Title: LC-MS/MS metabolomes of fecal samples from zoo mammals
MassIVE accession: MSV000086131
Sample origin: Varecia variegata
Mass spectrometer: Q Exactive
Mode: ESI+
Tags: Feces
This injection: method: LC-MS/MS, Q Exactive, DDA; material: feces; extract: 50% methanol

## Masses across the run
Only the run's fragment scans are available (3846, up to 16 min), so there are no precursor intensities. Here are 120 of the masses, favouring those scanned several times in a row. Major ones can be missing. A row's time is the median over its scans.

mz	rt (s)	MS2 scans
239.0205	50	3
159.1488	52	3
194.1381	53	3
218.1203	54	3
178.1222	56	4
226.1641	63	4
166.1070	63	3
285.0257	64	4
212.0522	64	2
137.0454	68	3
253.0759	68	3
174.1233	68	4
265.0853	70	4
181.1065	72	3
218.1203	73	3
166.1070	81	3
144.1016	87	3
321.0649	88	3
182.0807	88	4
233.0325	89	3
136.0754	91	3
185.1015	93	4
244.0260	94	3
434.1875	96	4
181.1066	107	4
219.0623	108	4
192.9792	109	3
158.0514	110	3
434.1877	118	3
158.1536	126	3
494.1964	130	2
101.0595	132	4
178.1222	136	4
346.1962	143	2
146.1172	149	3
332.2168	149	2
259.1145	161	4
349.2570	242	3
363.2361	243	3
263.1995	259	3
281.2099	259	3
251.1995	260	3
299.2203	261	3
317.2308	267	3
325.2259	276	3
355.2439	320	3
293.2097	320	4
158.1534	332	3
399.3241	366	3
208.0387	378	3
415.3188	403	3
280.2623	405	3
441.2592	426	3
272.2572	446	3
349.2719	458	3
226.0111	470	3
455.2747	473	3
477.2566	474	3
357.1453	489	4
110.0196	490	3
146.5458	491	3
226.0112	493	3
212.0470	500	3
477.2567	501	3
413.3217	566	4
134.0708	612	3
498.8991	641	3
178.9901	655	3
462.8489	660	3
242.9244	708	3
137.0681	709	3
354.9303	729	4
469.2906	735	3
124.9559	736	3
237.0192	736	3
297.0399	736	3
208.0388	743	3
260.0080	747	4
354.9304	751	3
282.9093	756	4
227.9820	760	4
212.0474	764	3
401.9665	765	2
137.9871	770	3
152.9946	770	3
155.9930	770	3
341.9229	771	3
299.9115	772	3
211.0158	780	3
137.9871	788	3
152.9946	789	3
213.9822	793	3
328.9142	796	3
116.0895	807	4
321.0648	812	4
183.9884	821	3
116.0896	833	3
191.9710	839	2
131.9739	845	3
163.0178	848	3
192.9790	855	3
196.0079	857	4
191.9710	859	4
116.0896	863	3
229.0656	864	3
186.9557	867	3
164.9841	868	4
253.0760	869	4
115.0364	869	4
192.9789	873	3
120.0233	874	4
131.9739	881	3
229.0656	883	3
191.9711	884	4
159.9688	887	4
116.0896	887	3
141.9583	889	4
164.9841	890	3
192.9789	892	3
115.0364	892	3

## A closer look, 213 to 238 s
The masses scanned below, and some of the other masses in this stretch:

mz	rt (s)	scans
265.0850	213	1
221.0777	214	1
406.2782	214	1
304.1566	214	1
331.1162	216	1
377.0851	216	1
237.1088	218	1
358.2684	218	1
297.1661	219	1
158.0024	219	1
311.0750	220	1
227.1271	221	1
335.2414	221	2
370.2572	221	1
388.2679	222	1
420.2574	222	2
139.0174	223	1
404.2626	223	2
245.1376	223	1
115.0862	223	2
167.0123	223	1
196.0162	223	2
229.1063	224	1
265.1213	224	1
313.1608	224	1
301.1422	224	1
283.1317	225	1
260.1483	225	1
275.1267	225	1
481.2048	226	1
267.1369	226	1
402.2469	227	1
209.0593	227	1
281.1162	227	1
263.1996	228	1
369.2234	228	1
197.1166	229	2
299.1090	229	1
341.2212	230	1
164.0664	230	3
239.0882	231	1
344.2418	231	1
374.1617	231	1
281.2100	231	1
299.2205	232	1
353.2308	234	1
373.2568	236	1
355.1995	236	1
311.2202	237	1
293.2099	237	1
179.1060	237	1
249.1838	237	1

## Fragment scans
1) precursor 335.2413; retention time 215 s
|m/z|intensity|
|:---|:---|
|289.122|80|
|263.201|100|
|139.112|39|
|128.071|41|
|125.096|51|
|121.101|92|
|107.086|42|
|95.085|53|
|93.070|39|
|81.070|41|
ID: Ion formula probably C17H35O6+. (p = 0.53).
Peaks:
  81.070 = C6H9+
  93.070 = C7H9+
  95.085 = C7H11+
  107.086 = C8H11+
  121.101 = C9H13+
  125.096 = C8H13O+
  139.112 = C9H15O+
  263.201 = C17H27O2+

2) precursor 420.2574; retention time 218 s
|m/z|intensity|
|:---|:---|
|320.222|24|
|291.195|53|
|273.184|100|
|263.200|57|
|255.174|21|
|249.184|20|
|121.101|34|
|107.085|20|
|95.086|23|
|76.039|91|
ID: Ion formula probably C20H38NO8+. (p = 0.80).
Peaks:
  76.039 = C2H6NO2+
  95.086 = C7H11+
  107.085 = C8H11+
  121.101 = C9H13+
  255.174 = C18H23O+
  263.200 = C17H27O2+
  273.184 = C18H25O2+
  291.195 = C18H27O3+
  320.222 = C19H30NO3+

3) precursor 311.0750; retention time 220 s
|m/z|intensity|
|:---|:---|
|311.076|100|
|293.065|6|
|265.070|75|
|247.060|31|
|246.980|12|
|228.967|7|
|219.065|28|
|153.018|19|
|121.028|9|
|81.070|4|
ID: C14H15O8+; most likely C14H14O8 as [M+H]+. No structure assigned. (p = 0.79).
Peaks:
  81.070 = C6H9+
  121.028 = C7H5O2+ (C7H10O6 lost)
  153.018 = C7H5O4+ (C7H10O4 lost)
  219.065 = C12H11O4+ (C2H4O4 lost)
  247.060 = C13H11O5+ (CH2O2 + H2O lost)
  265.070 = C13H13O6+ (CH2O2 lost)
  293.065 = C14H13O7+ (H2O lost)
  311.076 = C14H15O8+ precursor

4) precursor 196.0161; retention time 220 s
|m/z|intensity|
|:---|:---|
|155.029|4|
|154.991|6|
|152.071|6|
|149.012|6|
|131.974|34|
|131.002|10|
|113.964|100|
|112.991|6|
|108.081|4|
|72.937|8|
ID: Probably not a sample metabolite as such: iron adduct ion, FeC6H10N3O+. (p = 0.86)

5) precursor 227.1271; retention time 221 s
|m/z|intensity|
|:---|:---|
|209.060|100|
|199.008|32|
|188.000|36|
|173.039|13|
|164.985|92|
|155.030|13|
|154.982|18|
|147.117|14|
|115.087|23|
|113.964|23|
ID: Ion formula C12H19O4+; adduct and structure open. A better scan would help confirm this. Much of the strong signal is not assigned to this ion.

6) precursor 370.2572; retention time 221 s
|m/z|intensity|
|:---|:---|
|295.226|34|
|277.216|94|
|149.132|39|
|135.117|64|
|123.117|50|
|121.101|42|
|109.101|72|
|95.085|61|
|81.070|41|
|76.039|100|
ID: Ion formula C20H36NO5+; adduct and structure open. (p = 0.99). Class: Carboxylic acids and derivatives.
Peaks:
  76.039 = C2H6NO2+
  81.070 = C6H9+
  95.085 = C7H11+
  109.101 = C8H13+
  121.101 = C9H13+
  123.117 = C9H15+
  135.117 = C10H15+
  149.132 = C11H17+
  277.216 = C18H29O2+ (C2H7NO3 lost)
  295.226 = C18H31O3+ (C2H5NO2 lost)

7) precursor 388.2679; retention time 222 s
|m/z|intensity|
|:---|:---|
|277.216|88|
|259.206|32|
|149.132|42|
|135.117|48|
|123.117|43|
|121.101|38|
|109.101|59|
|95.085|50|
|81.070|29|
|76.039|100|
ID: C20H38NO6+; most likely C20H37NO6 as [M+H]+. No structure assigned. (p = 0.90). Class: Carboxylic acids and derivatives.
Peaks:
  76.039 = C2H6NO2+
  81.070 = C6H9+
  95.085 = C7H11+
  109.101 = C8H13+
  121.101 = C9H13+
  123.117 = C9H15+
  135.117 = C10H15+
  149.132 = C11H17+
  259.206 = C18H27O+
  277.216 = C18H29O2+

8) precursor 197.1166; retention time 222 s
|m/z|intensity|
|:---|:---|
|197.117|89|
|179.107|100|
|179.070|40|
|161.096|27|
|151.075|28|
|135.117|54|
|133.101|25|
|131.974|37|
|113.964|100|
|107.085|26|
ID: Tentatively Loliolide, CC1(C)CC(O)CC2(C)OC(=O)C=C12 (C11H16O3, [M+H]+). (p = 0.70). Class: Benzofurans.
Possible structures for C11H16O3 [M+H]+ (probability):
  Loliolide, CC1(C)CC(O)CC2(C)OC(=O)C=C12: 70%
  8-hydroxy-5,5-dimethyl-4-oxatricyclo[5.2.1.02,6]decan-3-one, CC1(C)OC(=O)C2C3CC(O)C(C3)C21: 4%
  something else: 26%
Peaks:
  107.085 = C8H11+ (C3H6O3 lost)
  133.101 = C10H13+ (CH2O2 + H2O lost)
  135.117 = C10H15+ (CH2O3 lost)
  151.075 = C9H11O2+ (C2H6O lost)
  161.096 = C11H13O+ (2 H2O lost)
  179.107 = C11H15O2+ (H2O lost)
  197.117 = C11H17O3+ precursor

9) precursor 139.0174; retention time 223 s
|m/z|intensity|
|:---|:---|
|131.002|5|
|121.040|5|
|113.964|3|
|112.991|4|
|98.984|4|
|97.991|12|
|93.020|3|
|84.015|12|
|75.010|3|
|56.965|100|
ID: Probably not a sample metabolite as such: calcium adduct ion, CaC4H7N2O+. (p = 0.92)

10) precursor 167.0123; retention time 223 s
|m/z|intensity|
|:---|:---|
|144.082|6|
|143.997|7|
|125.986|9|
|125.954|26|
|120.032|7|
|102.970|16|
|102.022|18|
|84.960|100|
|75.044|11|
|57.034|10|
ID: Probably not a sample metabolite as such: calcium adduct ion, CaC5H7N2O2+. (p = 0.60)

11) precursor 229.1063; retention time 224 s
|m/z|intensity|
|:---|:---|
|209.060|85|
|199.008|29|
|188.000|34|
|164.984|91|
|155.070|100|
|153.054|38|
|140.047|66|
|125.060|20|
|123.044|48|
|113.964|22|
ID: C11H17O5+; most likely C11H16O5 as [M+H]+. No structure assigned.

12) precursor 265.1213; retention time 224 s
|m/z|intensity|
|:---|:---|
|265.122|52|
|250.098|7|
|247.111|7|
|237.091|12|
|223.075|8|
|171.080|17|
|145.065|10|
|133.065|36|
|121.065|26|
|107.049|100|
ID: Ion formula C18H17O2+; adduct and structure open. (p = 1.00).
Peaks:
  107.049 = C7H7O+ (C11H10O lost)
  121.065 = C8H9O+ (C10H8O lost)
  133.065 = C9H9O+ (C9H8O lost)
  145.065 = C10H9O+ (C8H8O lost)
  171.080 = C12H11O+ (C6H6O lost)
  223.075 = C15H11O2+ (C3H6 lost)
  237.091 = C16H13O2+ (C2H4 lost)
  247.111 = C18H15O+ (H2O lost)
  265.122 = C18H17O2+ precursor

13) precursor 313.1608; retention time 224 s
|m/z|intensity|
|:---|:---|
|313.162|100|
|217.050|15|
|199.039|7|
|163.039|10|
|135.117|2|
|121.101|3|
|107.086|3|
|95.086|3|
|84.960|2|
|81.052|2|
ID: Ion formula probably C14H26NaO6+. This ion alone may not settle the call.

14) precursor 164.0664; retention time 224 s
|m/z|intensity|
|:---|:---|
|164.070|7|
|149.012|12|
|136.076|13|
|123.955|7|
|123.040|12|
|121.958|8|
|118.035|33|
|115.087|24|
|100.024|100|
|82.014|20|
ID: No annotation.

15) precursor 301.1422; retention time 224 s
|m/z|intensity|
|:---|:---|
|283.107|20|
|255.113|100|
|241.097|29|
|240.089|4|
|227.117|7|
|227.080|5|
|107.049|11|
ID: Ion formula probably C18H21O4+. A better scan would help confirm this. Much of the strong signal is not assigned to this ion.

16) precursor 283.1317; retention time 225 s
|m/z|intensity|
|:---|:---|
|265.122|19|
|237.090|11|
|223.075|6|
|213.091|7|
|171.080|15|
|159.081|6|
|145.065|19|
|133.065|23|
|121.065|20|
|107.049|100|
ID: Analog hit: Enterodiol | OCC(Cc1cccc(O)c1)C(CO)Cc1cccc(O)c1 | [M+H-H2O]+ | delta -2.0157 | -H2. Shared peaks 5, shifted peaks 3. That gives C18H19O3+. The scaffold is a hypothesis.
Peaks:
  107.049 = C7H7O+ (C11H12O2 lost)
  121.065 = C8H9O+ (C10H10O2 lost)
  133.065 = C9H9O+ (C9H10O2 lost)
  145.065 = C10H9O+ (C8H10O2 lost)
  159.081 = C11H11O+ (C7H8O2 lost)
  171.080 = C12H11O+ (C6H8O2 lost)
  265.122 = C18H17O2+ (H2O lost)

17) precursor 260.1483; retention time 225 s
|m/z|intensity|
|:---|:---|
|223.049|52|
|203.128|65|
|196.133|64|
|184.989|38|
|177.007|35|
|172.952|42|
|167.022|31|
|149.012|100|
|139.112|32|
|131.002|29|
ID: Ion formula probably C12H22NO5+. Much of the strong signal is not assigned to this ion.

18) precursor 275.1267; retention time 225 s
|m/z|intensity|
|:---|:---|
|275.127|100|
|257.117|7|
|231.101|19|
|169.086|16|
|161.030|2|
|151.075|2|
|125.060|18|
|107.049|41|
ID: Ion formula C16H19O4+; adduct and structure open. (p = 0.99).
Peaks:
  107.049 = C7H7O+ (C9H12O3 lost)
  125.060 = C7H9O2+ (C9H10O2 lost)
  151.075 = C9H11O2+ (C7H8O2 lost)
  169.086 = C9H13O3+ (C7H6O lost)
  231.101 = C14H15O3+ (C2H4O lost)
  257.117 = C16H17O3+ (H2O lost)
  275.127 = C16H19O4+ precursor

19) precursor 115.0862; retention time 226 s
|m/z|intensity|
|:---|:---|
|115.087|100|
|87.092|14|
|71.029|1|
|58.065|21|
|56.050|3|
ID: Tentatively 1,3-Dimethyl-2-imidazolidinone, CN1CCN(C)C1=O (C5H10N2O, [M+H]+). (p = 0.68).
Possible structures for C5H10N2O [M+H]+ (probability):
  1,3-Dimethyl-2-imidazolidinone, CN1CCN(C)C1=O: 68%
  1-methylpiperazin-2-one, CN1CCNCC1=O: 7%
  something else: 25%
Peaks:
  56.050 = C3H6N+ (C2H5NO lost)
  58.065 = C3H8N+ (C2H3NO lost)
  87.092 = C4H11N2+ (CO lost)
  115.087 = C5H11N2O+ precursor

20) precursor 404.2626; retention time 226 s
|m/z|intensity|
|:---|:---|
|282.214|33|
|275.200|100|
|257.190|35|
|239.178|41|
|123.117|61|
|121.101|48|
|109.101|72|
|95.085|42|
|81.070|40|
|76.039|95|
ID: C20H38NO7+; most likely C20H37NO7 as [M+H]+. No structure assigned. (p = 0.93).
Peaks:
  76.039 = C2H6NO2+
  81.070 = C6H9+
  95.085 = C7H11+
  109.101 = C8H13+
  121.101 = C9H13+
  123.117 = C9H15+
  257.190 = C18H25O+
  275.200 = C18H27O2+

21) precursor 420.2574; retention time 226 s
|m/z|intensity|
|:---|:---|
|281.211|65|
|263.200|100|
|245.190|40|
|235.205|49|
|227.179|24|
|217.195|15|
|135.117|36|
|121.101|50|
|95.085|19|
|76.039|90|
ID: Ion formula probably C20H38NO8+. (p = 0.79).
Peaks:
  76.039 = C2H6NO2+
  95.085 = C7H11+
  121.101 = C9H13+
  135.117 = C10H15+
  217.195 = C16H25+
  227.179 = C17H23+
  235.205 = C16H27O+ (C4H11NO7 lost)
  245.190 = C17H25O+
  263.200 = C17H27O2+
  281.211 = C17H29O3+ (C3H9NO5 lost)

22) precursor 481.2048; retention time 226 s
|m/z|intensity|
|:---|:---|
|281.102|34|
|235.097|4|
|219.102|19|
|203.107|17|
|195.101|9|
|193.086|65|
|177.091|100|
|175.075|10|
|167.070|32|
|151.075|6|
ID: C24H33O10+ fits the precursor's mass; [M+H]+ of C24H32O10. Structure not assigned.
Peaks:
  151.075 = C9H11O2+
  167.070 = C9H11O3+
  175.075 = C11H11O2+
  177.091 = C11H13O2+
  193.086 = C11H13O3+
  195.101 = C11H15O3+
  203.107 = C13H15O2+
  219.102 = C13H15O3+
  235.097 = C13H15O4+
  281.102 = C14H17O6+

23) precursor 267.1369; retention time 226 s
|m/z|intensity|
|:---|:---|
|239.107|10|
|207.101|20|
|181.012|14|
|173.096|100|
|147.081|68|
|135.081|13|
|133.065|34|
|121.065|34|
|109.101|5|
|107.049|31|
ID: Ion formula C18H19O2+; adduct and structure open. (p = 1.00).
Possible structures for C18H18O2 [M+H]+ (probability):
  C=CCc1ccc2c(c1)C(C)C(c1ccc(O)cc1)O2: 23%
  Dienestrol, CC=C(C(=CC)c1ccc(O)cc1)c1ccc(O)cc1: 3%
  something else: 74%
Peaks:
  107.049 = C7H7O+ (C11H12O lost)
  109.101 = C8H13+ (C10H6O2 lost)
  121.065 = C8H9O+ (C10H10O lost)
  133.065 = C9H9O+ (C9H10O lost)
  135.081 = C9H11O+ (C9H8O lost)
  147.081 = C10H11O+ (C8H8O lost)
  173.096 = C12H13O+ (C6H6O lost)
  239.107 = C16H15O2+ (C2H4 lost)

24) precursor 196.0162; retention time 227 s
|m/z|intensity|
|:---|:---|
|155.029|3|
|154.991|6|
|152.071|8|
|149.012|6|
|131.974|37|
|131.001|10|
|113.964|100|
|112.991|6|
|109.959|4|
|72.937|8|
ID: Probably not a sample metabolite as such: iron adduct ion, FeC6H10N3O+. (p = 0.86)

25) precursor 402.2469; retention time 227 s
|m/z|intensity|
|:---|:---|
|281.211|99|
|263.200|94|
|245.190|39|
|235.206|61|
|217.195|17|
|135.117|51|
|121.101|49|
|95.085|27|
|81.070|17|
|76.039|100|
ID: Ion formula C20H36NO7+; adduct and structure open. (p = 0.99). Class: Carboxylic acids and derivatives.
Peaks:
  76.039 = C2H6NO2+
  81.070 = C6H9+
  95.085 = C7H11+
  121.101 = C9H13+
  135.117 = C10H15+
  217.195 = C16H25+ (C4H11NO7 lost)
  235.206 = C16H27O+ (C4H9NO6 lost)
  245.190 = C17H25O+
  263.200 = C17H27O2+ (C3H9NO5 lost)
  281.211 = C17H29O3+ (C3H7NO4 lost)

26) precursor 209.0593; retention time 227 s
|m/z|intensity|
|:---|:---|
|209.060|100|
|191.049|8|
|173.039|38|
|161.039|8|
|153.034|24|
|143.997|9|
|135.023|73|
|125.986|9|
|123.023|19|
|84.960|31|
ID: Mass differences fit H2O to 191.049, 2 H2O to 173.039.

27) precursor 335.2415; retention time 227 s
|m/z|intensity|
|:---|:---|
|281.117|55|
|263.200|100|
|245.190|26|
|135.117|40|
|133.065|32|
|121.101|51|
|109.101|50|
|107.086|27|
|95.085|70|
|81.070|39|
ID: Ion formula probably C17H35O6+. (p = 0.71).
Possible structures for C17H34O6 [M+H]+ (probability):
  9,10,12,13-tetrahydroxyheptadecanoic acid, CCCCC(O)C(O)CC(O)C(O)CCCCCCCC(=O)O: 11%
  something else: 89%
Peaks:
  81.070 = C6H9+
  95.085 = C7H11+
  107.086 = C8H11+
  109.101 = C8H13+
  121.101 = C9H13+
  133.065 = C9H9O+
  135.117 = C10H15+
  245.190 = C17H25O+
  263.200 = C17H27O2+

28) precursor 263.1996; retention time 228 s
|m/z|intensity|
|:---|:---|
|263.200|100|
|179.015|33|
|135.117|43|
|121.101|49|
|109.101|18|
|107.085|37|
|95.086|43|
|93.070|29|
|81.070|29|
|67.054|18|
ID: Ion formula C17H27O2+; adduct and structure open. (p = 1.00).
Peaks:
  67.054 = C5H7+ (C12H20O2 lost)
  81.070 = C6H9+ (C11H18O2 lost)
  93.070 = C7H9+ (C10H18O2 lost)
  95.086 = C7H11+ (C10H16O2 lost)
  107.085 = C8H11+ (C9H16O2 lost)
  109.101 = C8H13+ (C9H14O2 lost)
  121.101 = C9H13+ (C8H14O2 lost)
  135.117 = C10H15+ (C7H12O2 lost)
  263.200 = C17H27O2+ precursor

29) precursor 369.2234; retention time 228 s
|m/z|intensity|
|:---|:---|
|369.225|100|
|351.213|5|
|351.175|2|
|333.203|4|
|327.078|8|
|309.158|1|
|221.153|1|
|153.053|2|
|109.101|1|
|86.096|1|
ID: Mass differences fit 2 H2O to 333.203. By mass alone: 109.101 C8H13+, 86.096 C5H12N+.

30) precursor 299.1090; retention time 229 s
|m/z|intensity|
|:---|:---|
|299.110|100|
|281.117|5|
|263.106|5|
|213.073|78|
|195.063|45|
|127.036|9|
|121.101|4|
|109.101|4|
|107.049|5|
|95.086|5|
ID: Tentatively 3R-[3R-(3R-Hydroxybutyryloxy)-butyryloxy)buteric acid, CC(O)CC(=O)OC(C)CC(=O)OC(C)CC(=O)O (C12H20O7, [M+Na]+). (p = 0.68).
Possible structures for C12H20O7 [M+Na]+ (probability):
  3R-[3R-(3R-Hydroxybutyryloxy)-butyryloxy)buteric acid, CC(O)CC(=O)OC(C)CC(=O)OC(C)CC(=O)O: 68%
  something else: 32%
Peaks:
  95.086 = C7H11+
  107.049 = C7H7O+
  109.101 = C8H13+ (C4H7NaO7 lost)
  121.101 = C9H13+ (C3H7NaO7 lost)
  127.036 = C4H8NaO3+ (C8H12O4 lost)
  195.063 = C8H12NaO4+ (C4H8O3 lost)
  213.073 = C8H14NaO5+ (C4H6O2 lost)
  299.110 = C12H20NaO7+ precursor

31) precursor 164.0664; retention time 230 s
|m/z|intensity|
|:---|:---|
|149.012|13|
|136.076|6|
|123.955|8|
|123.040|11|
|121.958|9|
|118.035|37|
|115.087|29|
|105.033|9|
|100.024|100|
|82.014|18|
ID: Not annotated.

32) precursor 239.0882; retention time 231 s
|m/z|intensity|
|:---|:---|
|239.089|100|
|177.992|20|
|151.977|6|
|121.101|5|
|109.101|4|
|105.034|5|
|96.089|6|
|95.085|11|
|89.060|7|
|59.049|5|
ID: Ion formula probably C10H16NaO5+. This ion alone may not settle the call.

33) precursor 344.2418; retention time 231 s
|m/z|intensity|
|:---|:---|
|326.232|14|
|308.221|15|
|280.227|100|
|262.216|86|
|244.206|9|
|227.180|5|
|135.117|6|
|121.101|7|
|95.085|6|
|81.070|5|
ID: C18H34NO5+; most likely C18H33NO5 as [M+H]+. No structure assigned. (p = 0.99).
Possible structures for C18H33NO5 [M+H]+ (probability):
  NC(C(=O)O)C(O)CCC=CCCCCCCCCCCC(=O)O (in silico): 13%
  something else: 87%
Peaks:
  81.070 = C6H9+
  95.085 = C7H11+
  121.101 = C9H13+
  135.117 = C10H15+
  227.180 = C17H23+
  244.206 = C17H26N+
  262.216 = C17H28NO+
  280.227 = C17H30NO2+ (CH2O2 + H2O lost)
  308.221 = C18H30NO3+ (2 H2O lost)
  326.232 = C18H32NO4+ (H2O lost)

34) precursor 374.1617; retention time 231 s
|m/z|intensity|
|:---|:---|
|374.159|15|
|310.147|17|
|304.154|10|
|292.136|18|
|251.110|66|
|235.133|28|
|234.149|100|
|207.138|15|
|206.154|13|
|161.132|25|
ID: Ion formula probably C17H28NO6S+. (p = 0.80).
Peaks:
  161.132 = C12H17+
  206.154 = C13H20NO+ (C4H8O5S lost)
  207.138 = C13H19O2+ (C4H9NO4S lost)
  234.149 = C14H20NO2+ (C3H8O4S lost)
  235.133 = C14H19O3+ (C3H9NO3S lost)
  251.110 = C14H19O2S+ (C3H9NO4 lost)
  292.136 = C16H22NO2S+
  304.154 = C17H22NO4+
  310.147 = C16H24NO3S+ (CH2O2 + H2O lost)
  374.159 = C17H28NO6S+ precursor

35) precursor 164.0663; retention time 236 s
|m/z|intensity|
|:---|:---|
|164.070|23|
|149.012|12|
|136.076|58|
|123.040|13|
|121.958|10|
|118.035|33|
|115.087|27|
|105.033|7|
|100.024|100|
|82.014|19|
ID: Unknown.

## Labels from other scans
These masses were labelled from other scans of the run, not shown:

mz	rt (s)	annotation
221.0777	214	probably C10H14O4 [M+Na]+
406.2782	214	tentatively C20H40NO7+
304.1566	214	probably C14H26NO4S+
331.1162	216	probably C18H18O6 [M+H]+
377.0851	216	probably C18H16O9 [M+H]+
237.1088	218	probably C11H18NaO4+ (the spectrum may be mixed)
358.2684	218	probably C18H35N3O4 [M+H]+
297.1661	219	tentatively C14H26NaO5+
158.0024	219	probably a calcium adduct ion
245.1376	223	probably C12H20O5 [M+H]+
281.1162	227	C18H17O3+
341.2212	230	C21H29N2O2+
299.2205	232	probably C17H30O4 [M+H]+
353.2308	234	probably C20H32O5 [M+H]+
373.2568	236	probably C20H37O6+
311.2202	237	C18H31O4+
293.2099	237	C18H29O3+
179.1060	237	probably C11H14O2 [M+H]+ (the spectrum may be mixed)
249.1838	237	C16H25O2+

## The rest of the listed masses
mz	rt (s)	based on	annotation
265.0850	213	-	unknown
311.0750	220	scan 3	probably C14H14O8 [M+H]+
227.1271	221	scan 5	probably C12H19O4+ (the spectrum may be mixed)
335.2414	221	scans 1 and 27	tentatively C17H35O6+
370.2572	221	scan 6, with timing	probably [M+H-H2O]+ of the molecule that gives 388.2679 (C20H37NO6)
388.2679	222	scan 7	probably C20H37NO6 [M+H]+
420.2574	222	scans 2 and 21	tentatively C20H38NO8+
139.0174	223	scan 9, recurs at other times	probably a calcium adduct ion (perhaps background, or a peak's tail)
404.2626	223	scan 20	probably C20H37NO7 [M+H]+
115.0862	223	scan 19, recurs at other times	tentatively 1,3-Dimethyl-2-imidazolidinone, C5H10N2O [M+H]+ (perhaps background, or a peak's tail)
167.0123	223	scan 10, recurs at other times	probably a calcium adduct ion (perhaps background, or a peak's tail)
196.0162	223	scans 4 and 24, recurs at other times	probably an iron adduct ion (perhaps background, or a peak's tail)
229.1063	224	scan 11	probably C11H16O5 [M+H]+
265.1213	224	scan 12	C18H17O2+
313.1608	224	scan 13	tentatively C14H26NaO6+
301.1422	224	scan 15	tentatively C18H21O4+ (the spectrum may be mixed)
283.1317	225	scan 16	C18H19O3+
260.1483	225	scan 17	tentatively C12H22NO5+ (the spectrum may be mixed)
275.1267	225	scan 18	C16H19O4+
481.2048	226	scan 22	probably C24H32O10 [M+H]+
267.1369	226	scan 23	C18H19O2+
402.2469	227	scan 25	C20H36NO7+
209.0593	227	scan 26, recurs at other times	unknown (perhaps background, or a peak's tail)
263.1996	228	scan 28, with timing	probably [M+H-2H2O]+ of the molecule that gives 299.2205 (C17H30O4)
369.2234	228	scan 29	unknown
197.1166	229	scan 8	tentatively Loliolide, C11H16O3 [M+H]+
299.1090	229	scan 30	tentatively 3R-[3R-(3R-Hydroxybutyryloxy)-butyryloxy)buteric acid, C12H20O7 [M+Na]+
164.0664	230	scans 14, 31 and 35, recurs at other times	unknown (perhaps background, or a peak's tail)
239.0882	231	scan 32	tentatively C10H16NaO5+
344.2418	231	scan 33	probably C18H33NO5 [M+H]+
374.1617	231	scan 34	tentatively C17H28NO6S+
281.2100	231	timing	probably [M+H-H2O]+ of the molecule that gives 299.2205 (C17H30O4)
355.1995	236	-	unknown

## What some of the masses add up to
- At 222 s, 2 masses probably come from one molecule, C20H37NO6: 388.2679 [M+H]+ and 370.2572 [M+H-H2O]+.
- At 232 s, 3 masses probably come from one molecule, C17H30O4: 299.2205 [M+H]+, 281.2100 [M+H-H2O]+ and 263.1996 [M+H-2H2O]+.